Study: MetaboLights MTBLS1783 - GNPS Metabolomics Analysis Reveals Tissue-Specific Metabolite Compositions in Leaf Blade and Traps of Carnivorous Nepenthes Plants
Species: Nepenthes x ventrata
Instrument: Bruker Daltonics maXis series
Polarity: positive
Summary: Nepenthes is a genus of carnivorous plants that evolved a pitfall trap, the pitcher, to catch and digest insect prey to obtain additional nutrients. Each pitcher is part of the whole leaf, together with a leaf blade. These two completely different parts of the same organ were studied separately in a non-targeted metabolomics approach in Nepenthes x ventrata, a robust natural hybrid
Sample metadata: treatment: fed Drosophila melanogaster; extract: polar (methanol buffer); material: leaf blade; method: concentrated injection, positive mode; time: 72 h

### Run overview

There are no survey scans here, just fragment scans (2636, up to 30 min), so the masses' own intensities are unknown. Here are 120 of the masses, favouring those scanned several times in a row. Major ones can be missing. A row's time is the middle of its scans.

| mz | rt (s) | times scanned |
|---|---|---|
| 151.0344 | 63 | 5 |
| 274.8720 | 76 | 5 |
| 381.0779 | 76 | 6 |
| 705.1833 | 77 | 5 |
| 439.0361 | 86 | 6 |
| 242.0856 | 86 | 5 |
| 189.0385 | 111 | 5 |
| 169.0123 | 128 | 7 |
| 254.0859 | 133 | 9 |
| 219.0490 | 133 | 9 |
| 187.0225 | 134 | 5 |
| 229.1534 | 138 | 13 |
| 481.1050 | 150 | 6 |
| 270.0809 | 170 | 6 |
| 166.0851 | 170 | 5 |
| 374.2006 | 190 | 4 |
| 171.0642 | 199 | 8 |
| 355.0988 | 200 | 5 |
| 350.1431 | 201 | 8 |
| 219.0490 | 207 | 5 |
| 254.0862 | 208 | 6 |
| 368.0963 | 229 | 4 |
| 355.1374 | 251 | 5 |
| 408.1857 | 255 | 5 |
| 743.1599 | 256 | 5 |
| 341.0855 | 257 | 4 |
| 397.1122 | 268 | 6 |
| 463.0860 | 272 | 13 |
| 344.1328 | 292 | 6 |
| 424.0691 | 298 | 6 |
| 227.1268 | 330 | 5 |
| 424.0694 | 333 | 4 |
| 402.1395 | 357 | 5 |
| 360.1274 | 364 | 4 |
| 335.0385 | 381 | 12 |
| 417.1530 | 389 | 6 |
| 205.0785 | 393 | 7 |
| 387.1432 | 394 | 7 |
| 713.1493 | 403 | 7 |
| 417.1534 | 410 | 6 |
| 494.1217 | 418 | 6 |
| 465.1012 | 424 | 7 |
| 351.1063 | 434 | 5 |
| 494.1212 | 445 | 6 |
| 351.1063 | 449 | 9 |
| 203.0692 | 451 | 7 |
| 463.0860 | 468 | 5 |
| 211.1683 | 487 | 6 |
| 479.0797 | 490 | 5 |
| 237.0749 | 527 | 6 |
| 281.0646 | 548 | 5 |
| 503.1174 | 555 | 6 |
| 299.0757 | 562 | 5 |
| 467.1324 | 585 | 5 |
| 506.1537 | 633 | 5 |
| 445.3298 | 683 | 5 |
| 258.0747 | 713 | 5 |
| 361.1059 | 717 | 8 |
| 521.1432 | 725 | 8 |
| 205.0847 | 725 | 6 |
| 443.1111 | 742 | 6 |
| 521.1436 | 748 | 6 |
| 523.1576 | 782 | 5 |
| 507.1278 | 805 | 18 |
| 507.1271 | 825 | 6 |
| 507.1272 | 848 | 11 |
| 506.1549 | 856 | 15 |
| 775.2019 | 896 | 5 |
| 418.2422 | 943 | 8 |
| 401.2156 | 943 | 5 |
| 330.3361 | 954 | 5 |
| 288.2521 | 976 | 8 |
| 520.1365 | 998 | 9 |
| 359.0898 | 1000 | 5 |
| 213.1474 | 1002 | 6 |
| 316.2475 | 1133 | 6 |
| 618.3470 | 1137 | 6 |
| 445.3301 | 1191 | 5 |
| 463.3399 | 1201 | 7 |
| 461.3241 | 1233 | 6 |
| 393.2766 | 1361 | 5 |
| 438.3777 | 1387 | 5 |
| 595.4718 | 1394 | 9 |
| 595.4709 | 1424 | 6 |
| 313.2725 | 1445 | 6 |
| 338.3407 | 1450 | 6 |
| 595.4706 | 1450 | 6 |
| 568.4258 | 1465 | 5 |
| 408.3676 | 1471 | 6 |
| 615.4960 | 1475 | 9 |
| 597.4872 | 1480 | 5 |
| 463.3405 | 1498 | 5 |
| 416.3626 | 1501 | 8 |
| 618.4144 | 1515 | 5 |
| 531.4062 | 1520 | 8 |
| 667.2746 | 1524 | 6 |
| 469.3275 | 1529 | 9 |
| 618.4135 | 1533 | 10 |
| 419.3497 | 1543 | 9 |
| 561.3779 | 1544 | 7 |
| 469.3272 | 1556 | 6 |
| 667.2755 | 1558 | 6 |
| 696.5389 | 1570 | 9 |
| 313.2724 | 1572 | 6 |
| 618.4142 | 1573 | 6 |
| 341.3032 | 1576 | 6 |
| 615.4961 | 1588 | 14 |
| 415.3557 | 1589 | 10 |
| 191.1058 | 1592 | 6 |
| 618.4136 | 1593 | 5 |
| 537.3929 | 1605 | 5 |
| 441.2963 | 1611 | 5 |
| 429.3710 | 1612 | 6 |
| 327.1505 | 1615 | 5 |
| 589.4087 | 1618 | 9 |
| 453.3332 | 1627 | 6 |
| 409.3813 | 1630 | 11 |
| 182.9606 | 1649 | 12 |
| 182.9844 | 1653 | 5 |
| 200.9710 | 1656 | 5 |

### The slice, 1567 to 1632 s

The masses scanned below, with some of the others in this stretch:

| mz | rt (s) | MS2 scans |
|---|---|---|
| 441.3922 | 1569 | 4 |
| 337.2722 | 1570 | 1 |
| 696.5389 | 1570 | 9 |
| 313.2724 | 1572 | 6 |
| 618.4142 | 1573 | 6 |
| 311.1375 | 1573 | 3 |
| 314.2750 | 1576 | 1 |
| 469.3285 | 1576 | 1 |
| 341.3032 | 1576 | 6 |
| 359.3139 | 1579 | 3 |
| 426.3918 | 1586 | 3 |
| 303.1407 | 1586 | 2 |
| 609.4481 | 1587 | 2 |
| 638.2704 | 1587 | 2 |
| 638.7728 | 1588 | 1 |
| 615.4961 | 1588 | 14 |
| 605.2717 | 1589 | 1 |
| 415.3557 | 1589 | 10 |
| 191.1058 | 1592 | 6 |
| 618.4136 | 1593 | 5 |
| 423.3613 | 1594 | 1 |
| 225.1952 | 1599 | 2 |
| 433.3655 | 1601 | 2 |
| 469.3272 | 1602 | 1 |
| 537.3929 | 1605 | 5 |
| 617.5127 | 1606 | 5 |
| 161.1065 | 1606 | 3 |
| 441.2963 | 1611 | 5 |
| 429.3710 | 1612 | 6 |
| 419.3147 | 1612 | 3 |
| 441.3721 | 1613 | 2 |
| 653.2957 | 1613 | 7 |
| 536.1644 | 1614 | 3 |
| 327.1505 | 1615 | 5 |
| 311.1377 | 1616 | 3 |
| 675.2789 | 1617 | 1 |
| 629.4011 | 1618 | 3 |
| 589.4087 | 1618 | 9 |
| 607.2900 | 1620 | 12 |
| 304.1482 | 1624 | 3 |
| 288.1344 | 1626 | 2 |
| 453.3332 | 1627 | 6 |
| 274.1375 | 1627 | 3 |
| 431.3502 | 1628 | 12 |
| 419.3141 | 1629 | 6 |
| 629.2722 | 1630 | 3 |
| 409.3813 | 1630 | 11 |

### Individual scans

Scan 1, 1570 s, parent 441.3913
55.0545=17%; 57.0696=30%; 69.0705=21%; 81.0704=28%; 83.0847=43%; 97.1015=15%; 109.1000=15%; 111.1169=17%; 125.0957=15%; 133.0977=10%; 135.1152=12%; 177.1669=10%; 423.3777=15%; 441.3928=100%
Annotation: C27H53O4+; most likely C27H52O4 as [M+H]+. No structure assigned.

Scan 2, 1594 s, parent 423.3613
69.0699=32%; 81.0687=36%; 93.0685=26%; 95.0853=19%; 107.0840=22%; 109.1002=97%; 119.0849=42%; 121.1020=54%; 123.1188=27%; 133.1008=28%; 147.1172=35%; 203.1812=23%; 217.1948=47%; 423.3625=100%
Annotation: Ion formula C30H47O+; adduct and structure open. This scan alone may not settle the call.

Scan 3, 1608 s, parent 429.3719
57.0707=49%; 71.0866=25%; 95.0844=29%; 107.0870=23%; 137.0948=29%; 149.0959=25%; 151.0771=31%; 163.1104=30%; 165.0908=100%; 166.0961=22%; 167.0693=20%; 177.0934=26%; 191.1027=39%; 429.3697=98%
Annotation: Tentative composition C29H49O2+.

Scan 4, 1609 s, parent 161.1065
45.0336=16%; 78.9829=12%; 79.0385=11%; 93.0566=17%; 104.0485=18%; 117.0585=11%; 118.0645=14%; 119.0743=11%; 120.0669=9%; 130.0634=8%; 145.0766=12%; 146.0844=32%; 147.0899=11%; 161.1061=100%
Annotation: Tentative composition C10H13N2+. This scan alone may not settle the call.

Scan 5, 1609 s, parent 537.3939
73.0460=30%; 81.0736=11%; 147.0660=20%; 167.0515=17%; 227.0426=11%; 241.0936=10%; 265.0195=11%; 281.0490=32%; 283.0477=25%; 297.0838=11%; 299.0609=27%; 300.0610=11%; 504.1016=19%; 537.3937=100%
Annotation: Small ions: 147.0660 C7H7N4+. Formula: undetermined. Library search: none.

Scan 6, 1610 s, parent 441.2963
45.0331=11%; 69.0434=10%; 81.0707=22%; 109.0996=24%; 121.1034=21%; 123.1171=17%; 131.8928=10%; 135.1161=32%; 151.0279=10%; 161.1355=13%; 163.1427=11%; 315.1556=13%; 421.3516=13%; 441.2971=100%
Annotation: Tentatively Maxacalcitol, C=C1C(=CC=C2CCCC3(C)C2CCC3C(C)OCCC(C)(C)O)CC(O)CC1O (C26H42O4, [M+Na]+).

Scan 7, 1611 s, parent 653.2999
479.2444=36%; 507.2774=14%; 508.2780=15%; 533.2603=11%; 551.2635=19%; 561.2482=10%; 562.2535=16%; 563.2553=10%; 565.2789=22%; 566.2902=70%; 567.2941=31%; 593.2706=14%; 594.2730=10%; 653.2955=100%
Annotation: Formula: undetermined. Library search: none.

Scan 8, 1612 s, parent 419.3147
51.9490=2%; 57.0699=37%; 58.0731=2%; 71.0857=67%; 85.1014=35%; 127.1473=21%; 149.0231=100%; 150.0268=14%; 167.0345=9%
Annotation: Small ions: 127.1473 C9H19+, 85.1014 C6H13+, 71.0857 C5H11+, 57.0699 C4H9+. Ranked ion formulas (unconfirmed): C26H43O4+, score 0.70. Top candidate: [M+H]+ of C26H42O4. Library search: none. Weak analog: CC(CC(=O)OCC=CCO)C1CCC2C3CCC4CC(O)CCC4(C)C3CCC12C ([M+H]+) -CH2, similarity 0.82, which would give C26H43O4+.

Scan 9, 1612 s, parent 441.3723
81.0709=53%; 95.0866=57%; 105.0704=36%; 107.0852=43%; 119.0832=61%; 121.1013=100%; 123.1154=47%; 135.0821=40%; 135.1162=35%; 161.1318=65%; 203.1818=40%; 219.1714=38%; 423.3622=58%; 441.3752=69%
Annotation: Precursor loses H2O to 423.3622. Ion formula C30H49O2+; adduct and structure open.

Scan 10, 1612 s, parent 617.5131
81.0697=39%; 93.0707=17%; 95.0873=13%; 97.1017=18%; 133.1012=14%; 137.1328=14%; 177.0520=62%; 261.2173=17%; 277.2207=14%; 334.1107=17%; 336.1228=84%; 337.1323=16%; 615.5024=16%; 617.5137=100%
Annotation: Ion formula C39H69O5+; adduct and structure open. This scan alone may not settle the call.

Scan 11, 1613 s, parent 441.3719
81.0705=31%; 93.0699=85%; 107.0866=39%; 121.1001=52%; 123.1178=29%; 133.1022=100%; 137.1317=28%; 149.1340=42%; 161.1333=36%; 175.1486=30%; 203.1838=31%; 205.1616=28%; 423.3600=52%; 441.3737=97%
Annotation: C30H49O2+; most likely C30H48O2 as [M+H]+. No structure assigned.

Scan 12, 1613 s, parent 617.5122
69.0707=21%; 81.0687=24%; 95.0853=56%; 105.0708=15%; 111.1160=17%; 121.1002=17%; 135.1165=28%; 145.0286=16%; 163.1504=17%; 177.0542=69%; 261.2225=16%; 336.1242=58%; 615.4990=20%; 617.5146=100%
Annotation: Tentative composition C39H69O5+.

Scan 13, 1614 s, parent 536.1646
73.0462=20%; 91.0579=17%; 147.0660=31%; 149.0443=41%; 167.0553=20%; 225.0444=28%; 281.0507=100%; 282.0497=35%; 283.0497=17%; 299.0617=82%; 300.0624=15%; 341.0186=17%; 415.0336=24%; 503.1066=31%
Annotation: Small ions: 149.0443 C5H9O5+, 147.0660 C7H7N4+. Formula: undetermined. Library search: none.

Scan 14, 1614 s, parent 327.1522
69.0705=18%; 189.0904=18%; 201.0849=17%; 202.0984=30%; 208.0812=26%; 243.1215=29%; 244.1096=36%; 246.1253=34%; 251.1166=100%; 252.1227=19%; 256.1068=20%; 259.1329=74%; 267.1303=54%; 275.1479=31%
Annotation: Tentative composition C19H23N2OS+. This scan alone may not settle the call.

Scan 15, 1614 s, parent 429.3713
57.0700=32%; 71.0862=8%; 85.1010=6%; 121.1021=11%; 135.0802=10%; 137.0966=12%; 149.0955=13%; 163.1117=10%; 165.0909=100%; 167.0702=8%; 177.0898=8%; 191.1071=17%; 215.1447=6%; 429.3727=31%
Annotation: Ion formula C29H49O2+; adduct and structure open. This scan alone may not settle the call.

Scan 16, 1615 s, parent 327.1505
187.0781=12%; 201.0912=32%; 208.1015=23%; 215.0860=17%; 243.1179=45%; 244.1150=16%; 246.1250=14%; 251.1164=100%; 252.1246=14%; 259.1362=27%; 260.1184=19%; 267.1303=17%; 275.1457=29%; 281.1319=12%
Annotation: Likely calcium adduct ion: CaC13H27N4OS+.

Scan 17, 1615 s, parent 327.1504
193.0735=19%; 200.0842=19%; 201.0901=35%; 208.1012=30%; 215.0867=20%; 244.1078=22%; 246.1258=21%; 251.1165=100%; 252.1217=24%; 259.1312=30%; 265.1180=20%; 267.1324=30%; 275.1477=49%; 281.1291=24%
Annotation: Likely calcium adduct ion: CaC13H27N4OS+.

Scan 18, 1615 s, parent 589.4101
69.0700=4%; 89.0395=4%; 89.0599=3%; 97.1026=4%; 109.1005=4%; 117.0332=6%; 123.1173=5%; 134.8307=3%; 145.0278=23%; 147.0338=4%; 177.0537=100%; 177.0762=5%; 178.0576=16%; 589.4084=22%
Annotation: Tentative composition C35H57O7+.

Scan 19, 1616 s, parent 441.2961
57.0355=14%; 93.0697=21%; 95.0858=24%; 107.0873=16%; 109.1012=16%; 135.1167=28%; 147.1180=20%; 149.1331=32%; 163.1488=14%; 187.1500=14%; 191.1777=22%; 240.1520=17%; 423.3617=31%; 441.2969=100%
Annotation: Tentative composition C26H42NaO4+. This scan alone may not settle the call.

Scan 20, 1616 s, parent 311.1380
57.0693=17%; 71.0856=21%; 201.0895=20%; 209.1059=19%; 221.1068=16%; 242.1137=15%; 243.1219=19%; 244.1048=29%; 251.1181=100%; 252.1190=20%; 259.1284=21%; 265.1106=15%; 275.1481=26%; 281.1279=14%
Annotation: Precursor loses CH2O to 281.1279, C2H4O2 to 251.1181. C18H19N2O3+; most likely C18H18N2O3 as [M+H]+. No structure assigned.

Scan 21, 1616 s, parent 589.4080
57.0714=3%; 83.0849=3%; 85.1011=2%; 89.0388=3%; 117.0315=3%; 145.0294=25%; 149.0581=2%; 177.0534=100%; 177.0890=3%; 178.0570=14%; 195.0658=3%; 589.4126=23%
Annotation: Tentative composition C35H57O7+. This scan alone may not settle the call.

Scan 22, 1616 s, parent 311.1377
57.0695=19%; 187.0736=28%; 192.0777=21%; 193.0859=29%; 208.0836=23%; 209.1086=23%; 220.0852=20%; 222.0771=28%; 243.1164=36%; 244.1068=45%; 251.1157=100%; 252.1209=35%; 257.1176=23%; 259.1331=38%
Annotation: C18H19N2O3+; most likely C18H18N2O3 as [M+H]+. No structure assigned.

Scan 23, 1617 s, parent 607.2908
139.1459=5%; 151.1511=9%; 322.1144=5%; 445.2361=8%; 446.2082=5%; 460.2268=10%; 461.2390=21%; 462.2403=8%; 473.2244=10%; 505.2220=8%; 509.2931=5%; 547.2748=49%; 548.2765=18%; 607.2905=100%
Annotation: Tentative composition C36H39N4O5+. This scan alone may not settle the call.

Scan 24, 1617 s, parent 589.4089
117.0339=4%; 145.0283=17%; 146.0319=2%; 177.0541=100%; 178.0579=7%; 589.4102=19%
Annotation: Tentative composition C35H57O7+.

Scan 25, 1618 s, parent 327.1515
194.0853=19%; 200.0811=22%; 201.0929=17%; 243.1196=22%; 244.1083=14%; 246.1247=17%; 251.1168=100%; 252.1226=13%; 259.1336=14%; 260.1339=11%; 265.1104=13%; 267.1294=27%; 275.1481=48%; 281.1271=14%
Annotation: Likely calcium adduct ion: CaC13H27N4OS+.

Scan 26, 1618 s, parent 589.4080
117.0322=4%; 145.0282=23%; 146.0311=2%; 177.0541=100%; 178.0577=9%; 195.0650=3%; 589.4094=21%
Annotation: Tentative composition C35H57O7+.

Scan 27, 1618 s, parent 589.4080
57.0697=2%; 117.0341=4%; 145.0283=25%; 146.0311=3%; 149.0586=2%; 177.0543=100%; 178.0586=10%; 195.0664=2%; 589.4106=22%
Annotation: Tentative composition C35H57O7+.

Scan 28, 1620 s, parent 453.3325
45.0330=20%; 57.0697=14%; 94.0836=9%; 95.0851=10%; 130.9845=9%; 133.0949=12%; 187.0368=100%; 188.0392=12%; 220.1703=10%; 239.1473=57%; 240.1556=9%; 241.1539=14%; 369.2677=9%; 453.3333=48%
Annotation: Tentative composition C30H45O3+. This scan alone may not settle the call. Much of the strong signal is not assigned to this ion.

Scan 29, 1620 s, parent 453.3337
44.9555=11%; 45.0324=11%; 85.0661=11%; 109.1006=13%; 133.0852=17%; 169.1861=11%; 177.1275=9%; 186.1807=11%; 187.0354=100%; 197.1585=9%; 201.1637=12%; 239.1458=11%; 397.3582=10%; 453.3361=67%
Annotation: Tentative composition C30H45O3+. This scan alone may not settle the call. Much of the strong signal is not assigned to this ion.

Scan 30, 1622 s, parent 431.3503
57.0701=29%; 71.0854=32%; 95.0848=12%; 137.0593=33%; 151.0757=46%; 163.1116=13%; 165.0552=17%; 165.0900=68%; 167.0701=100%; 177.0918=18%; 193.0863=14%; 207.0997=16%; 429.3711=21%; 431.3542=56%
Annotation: Small ions: 167.0701 C9H11O3+, 163.1116 C11H15O+, 95.0848 C7H11+, 71.0854 C5H11+, 57.0701 C4H9+. Formula: undetermined. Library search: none.

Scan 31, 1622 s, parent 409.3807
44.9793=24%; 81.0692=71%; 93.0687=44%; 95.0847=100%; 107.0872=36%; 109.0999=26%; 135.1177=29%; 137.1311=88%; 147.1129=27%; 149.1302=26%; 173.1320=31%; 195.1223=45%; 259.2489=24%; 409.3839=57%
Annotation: Ion formula C30H49+; adduct and structure open.

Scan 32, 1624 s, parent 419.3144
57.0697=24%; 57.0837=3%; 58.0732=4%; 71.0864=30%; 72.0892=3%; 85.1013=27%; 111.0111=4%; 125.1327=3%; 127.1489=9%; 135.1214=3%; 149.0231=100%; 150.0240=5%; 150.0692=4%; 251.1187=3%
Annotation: C26H43O4+; most likely C26H42O4 as [M+H]+. No structure assigned. This scan alone may not settle the call.
Chance of each structure for C26H42O4 [M+H]+:
  Diisononyl phthalate, CC(C)CCCCCCOC(=O)c1ccccc1C(=O)OCCCCCCC(C)C, p=0.26
  Octyl decyl phthalate, CCCCCCCCCCOC(=O)c1ccccc1C(=O)OCCCCCCCC, p=0.06
  Dinonyl phthalate, CCCCCCCCCOC(=O)c1ccccc1C(=O)OCCCCCCCCC, p=0.04
  bis(4,5,5-trimethylhexyl) benzene-1,2-dicarboxylate, CC(CCCOC(=O)c1ccccc1C(=O)OCCCC(C)C(C)(C)C)C(C)(C)C, p=0.03
  bis(4,5-dimethylheptyl) benzene-1,2-dicarboxylate, CCC(C)C(C)CCCOC(=O)c1ccccc1C(=O)OCCCC(C)C(C)CC, p=0.03
  something else, p=0.58

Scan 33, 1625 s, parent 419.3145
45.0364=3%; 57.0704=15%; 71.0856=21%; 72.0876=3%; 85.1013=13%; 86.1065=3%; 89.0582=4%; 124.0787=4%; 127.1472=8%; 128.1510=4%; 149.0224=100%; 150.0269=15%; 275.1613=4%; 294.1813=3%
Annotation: Small ions: 127.1472 C9H19+, 85.1013 C6H13+, 71.0856 C5H11+, 57.0704 C4H9+. Ranked ion formulas (unconfirmed): C26H43O4+, score 0.79. Top candidate: [M+H]+ of C26H42O4. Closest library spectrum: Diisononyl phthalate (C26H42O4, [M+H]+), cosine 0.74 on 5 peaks; too weak to name it.

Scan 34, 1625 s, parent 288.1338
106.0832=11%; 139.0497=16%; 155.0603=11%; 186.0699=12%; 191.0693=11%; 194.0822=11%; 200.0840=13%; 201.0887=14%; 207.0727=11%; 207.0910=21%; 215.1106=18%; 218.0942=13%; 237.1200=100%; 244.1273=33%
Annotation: Small ions: 155.0603 C10H7N2+, 139.0497 C6H7N2O2+. Formula: undetermined. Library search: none.

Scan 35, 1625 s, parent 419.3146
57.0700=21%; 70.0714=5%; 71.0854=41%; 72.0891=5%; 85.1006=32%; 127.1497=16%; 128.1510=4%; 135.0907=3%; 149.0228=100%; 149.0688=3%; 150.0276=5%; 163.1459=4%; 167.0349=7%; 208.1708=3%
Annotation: Small ions: 85.1006 C6H13+, 71.0854 C5H11+, 57.0700 C4H9+. Ranked ion formulas (unconfirmed): C26H43O4+, score 0.78. Top candidate: [M+H]+ of C26H42O4. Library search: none.

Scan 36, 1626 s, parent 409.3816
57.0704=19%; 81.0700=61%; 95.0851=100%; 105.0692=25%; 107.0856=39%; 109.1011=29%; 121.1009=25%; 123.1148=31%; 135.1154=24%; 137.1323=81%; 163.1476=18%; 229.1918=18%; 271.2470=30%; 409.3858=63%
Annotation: Small ions: 137.1323 C10H17+, 109.1011 C8H13+, 107.0856 C8H11+, 95.0851 C7H11+, 81.0700 C6H9+. Ranked ion formulas (unconfirmed): C30H49+, score 0.69. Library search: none.

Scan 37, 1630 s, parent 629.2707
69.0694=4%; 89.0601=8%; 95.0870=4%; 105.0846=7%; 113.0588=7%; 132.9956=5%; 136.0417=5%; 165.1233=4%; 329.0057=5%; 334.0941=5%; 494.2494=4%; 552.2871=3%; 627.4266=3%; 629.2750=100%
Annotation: Tentative composition C36H38N4NaO5+. This ion alone may not settle the call.

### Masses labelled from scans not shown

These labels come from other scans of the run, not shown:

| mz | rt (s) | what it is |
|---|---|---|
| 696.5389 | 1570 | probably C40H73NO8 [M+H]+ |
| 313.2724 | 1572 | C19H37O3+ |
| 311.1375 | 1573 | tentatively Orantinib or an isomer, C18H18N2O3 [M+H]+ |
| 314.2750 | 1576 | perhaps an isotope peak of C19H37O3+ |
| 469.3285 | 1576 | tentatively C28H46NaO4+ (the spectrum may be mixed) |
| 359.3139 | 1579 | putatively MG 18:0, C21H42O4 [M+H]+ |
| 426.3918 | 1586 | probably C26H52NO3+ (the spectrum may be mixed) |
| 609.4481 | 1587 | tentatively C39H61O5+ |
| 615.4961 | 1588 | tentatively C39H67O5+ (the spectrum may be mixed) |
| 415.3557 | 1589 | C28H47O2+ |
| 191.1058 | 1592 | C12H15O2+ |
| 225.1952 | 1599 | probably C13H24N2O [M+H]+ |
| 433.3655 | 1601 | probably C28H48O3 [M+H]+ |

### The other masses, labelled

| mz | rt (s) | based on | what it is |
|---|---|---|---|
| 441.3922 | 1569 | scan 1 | probably C27H52O4 [M+H]+ |
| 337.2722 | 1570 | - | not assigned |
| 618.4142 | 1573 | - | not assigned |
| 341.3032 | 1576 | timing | probably [M+H-H2O]+ of the molecule that gives 359.3139 (putatively MG 18:0) |
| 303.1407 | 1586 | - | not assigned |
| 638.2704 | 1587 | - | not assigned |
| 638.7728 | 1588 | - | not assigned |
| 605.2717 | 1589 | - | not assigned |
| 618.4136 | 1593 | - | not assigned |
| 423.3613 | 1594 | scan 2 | probably C30H47O+ |
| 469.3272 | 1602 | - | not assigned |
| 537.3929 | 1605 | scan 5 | not assigned |
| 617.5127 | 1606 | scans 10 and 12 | probably C39H69O5+ |
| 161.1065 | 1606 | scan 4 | tentatively C10H13N2+ |
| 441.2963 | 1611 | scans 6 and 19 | tentatively Maxacalcitol, C26H42O4 [M+Na]+ |
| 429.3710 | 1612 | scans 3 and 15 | tentatively C29H49O2+ |
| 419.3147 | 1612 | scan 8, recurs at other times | not assigned (perhaps background, or a peak's tail) |
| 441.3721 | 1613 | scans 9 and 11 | probably C30H48O2 [M+H]+ |
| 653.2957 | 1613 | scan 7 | not assigned |
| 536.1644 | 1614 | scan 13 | not assigned |
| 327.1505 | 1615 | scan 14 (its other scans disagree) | tentatively C19H23N2OS+ |
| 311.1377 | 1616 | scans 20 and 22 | probably C18H18N2O3 [M+H]+ |
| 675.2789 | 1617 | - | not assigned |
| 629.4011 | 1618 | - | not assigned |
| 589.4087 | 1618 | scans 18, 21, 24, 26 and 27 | tentatively C35H57O7+ |
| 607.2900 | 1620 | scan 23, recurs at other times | tentatively C36H39N4O5+ (perhaps background, or a peak's tail) |
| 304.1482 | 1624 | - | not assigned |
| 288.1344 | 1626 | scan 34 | not assigned |
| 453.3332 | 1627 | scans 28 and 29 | tentatively C30H45O3+ (the spectrum may be mixed) |
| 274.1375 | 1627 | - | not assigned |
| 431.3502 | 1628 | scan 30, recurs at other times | not assigned (perhaps background, or a peak's tail) |
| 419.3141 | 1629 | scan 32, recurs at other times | probably C26H42O4 [M+H]+ (perhaps background, or a peak's tail) |
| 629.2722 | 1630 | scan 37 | tentatively C36H38N4NaO5+ |
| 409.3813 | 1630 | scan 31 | probably C30H49+ |

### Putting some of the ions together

- At 1579 s, 2 masses probably come from one molecule, putatively MG 18:0 (C21H42O4): 359.3139 [M+H]+ and 341.3032 [M+H-H2O]+.